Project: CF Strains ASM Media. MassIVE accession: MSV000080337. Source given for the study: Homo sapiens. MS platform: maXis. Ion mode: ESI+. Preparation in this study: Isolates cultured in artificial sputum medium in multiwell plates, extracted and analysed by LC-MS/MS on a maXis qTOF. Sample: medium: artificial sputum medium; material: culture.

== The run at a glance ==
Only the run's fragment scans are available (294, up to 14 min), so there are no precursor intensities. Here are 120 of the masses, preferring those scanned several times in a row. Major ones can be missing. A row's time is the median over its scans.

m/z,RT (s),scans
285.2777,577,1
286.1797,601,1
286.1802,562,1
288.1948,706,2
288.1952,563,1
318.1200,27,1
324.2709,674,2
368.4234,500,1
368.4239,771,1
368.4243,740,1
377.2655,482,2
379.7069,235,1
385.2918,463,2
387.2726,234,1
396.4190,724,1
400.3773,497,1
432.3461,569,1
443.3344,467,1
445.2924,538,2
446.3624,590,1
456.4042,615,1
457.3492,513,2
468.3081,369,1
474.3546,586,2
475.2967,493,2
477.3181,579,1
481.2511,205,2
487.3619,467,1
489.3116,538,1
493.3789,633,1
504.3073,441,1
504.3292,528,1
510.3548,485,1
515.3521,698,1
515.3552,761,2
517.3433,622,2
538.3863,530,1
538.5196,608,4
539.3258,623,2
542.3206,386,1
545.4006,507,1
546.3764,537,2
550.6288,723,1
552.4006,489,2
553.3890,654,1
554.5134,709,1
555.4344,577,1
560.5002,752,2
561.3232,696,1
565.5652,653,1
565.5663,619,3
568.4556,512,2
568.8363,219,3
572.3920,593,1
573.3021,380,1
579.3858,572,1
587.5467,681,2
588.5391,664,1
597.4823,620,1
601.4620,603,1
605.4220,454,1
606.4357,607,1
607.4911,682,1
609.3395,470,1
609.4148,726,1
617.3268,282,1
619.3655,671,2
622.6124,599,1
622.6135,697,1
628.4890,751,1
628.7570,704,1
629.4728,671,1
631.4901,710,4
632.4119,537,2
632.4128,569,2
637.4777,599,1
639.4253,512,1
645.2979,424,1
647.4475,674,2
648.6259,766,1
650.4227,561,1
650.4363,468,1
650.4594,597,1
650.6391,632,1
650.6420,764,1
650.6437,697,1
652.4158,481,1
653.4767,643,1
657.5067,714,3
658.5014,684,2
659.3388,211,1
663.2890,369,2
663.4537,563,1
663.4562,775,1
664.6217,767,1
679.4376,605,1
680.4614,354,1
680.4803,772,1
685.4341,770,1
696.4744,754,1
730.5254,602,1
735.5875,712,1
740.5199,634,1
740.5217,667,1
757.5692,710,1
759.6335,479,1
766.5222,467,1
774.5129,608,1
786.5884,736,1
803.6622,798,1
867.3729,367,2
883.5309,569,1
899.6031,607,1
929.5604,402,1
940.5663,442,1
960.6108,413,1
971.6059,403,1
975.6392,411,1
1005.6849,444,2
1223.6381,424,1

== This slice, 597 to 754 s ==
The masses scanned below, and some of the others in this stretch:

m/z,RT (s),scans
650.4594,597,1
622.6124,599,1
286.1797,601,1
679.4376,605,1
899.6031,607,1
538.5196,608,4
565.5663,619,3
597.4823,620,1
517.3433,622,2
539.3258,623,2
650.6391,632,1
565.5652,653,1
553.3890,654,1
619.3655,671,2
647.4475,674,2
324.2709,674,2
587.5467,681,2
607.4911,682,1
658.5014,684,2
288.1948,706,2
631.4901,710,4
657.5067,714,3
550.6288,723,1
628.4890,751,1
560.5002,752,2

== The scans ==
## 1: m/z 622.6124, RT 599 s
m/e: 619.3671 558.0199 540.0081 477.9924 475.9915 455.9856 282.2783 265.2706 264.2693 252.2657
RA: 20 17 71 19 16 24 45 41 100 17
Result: The fragments point to ceramide: Cer 18:1;O2/22:0, C40H79NO3, [M+H]+.
Annotated peaks: 282.2783 C18H36NO+ | 264.2693 C18H34N+

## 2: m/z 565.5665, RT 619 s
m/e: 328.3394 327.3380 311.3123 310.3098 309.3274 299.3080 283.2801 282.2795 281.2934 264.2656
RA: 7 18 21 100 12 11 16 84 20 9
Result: [M+H]+ of C36H72N2O2; probably N-[2-(hexadecanoylamino)ethyl]octadecanamide, CCCCCCCCCCCCCCCCCC(=O)NCCNC(=O)CCCCCCCCCCCCCCC or a near isomer. Confidence 0.75. Likely class: Fatty Acyls.
Annotated peaks: 327.3380 C20H43N2O+ | 310.3098 C20H40NO+ | 309.3274 C20H41N2+ | 299.3080 C18H39N2O+ | 282.2795 C18H36NO+ | 281.2934 C18H37N2+

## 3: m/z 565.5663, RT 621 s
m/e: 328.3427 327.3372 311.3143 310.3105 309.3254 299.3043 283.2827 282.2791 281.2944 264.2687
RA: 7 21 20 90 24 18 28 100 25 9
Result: [M+H]+ of C36H72N2O2; probably N-[2-(hexadecanoylamino)ethyl]octadecanamide, CCCCCCCCCCCCCCCCCC(=O)NCCNC(=O)CCCCCCCCCCCCCCC or a near isomer. Confidence 0.71.
Annotated peaks: 327.3372 C20H43N2O+ | 310.3105 C20H40NO+ | 309.3254 C20H41N2+ | 299.3043 C18H39N2O+ | 282.2791 C18H36NO+ | 281.2944 C18H37N2+ | 264.2687 C18H34N+

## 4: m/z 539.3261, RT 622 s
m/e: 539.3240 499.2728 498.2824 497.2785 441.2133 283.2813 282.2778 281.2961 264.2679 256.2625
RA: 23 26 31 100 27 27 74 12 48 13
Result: Ion formula probably C31H49NaO4P+. Another ion of the same compound would help confirm this. Much of the strong signal is not assigned to this ion.

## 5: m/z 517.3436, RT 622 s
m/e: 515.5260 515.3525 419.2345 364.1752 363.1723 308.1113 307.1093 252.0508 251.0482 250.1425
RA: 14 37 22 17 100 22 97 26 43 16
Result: Likely formula C31H49O4P ([M+H]+, ion C31H50O4P+). Confidence 0.89. Likely class: Organic phosphoric acids and derivatives.
Annotated peaks: 419.2345 C24H36O4P+ loss of C7H14 | 363.1723 C20H28O4P+ | 307.1093 C16H20O4P+
Ranked candidates for C31H49O4P [M+H]+: CC(C)OP(=O)(Oc1ccc(C(C)(C)C)cc1C(C)(C)C)Oc1ccc(C(C)(C)C)cc1C(C)(C)C (in silico), p=14% | CCCOP(=O)(Oc1ccc(C(C)(C)C)cc1C(C)(C)C)Oc1ccc(C(C)(C)C)cc1C(C)(C)C (in silico), p=6% | none of these, p=80%

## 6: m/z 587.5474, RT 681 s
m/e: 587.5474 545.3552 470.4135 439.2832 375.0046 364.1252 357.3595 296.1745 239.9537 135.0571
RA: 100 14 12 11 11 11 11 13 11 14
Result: Ion formula probably C36H72N2NaO2+. Another ion of the same compound would help confirm this.

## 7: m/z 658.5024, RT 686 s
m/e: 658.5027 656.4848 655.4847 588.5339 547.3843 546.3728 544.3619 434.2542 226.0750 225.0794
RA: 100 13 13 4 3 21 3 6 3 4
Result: Ion formula probably C38H69NNaO6+. Another ion of the same compound would help confirm this.

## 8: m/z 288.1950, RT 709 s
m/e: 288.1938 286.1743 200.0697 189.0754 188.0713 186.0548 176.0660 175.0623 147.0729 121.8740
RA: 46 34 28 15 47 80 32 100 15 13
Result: Ion formula probably C18H26NO2+. Much of the strong signal is not assigned to this ion.

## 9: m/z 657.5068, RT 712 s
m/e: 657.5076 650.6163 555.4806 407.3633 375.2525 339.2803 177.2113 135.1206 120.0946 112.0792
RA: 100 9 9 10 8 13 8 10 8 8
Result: Ion formula probably C39H70NaO6+. This scan alone may not settle the call.

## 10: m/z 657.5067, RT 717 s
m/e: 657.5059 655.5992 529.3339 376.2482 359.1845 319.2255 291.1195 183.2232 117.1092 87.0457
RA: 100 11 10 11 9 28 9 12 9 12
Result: Ion formula probably C39H70NaO6+. This scan alone may not settle the call.

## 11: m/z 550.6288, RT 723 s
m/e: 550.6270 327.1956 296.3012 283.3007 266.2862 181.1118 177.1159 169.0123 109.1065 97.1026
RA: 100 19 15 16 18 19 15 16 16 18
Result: Ion formula probably C38H80N+. Much of the strong signal is not assigned to this ion.

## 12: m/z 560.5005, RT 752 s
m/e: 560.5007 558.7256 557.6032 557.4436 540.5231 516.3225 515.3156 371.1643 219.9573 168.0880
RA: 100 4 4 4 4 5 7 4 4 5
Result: Composition C34H67NNaO3+; not identified further. Another ion of the same compound would help confirm this.

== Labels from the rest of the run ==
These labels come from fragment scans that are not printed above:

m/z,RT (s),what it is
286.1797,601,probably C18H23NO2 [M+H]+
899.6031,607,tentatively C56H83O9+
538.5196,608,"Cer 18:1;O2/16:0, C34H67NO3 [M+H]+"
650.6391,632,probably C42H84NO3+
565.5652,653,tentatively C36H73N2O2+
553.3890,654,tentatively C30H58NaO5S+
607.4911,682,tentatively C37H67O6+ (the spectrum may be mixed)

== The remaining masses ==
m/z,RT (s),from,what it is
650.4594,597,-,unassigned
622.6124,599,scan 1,"Cer 18:1;O2/22:0, C40H79NO3 [M+H]+"
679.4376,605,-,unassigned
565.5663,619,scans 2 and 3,"likely N-[2-(hexadecanoylamino)ethyl]octadecanamide or an isomer, C36H72N2O2 [M+H]+, usually a lab contaminant"
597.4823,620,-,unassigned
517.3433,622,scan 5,probably C31H49O4P [M+H]+
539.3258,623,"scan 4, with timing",probably [M+Na]+ of the molecule that gives 517.3433 (C31H49O4P)
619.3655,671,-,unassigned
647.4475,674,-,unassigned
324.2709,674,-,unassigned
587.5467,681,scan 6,tentatively C36H72N2NaO2+
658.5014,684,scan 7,tentatively C38H69NNaO6+
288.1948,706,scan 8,tentatively C18H26NO2+ (the spectrum may be mixed)
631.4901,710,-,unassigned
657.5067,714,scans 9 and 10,tentatively C39H70NaO6+
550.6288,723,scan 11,tentatively C38H80N+ (the spectrum may be mixed)
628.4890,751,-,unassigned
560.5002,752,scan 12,probably C34H67NNaO3+

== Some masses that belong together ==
- At 622 s, 2 masses probably come from one molecule, C31H49O4P: 517.3433 [M+H]+ and 539.3258 [M+Na]+.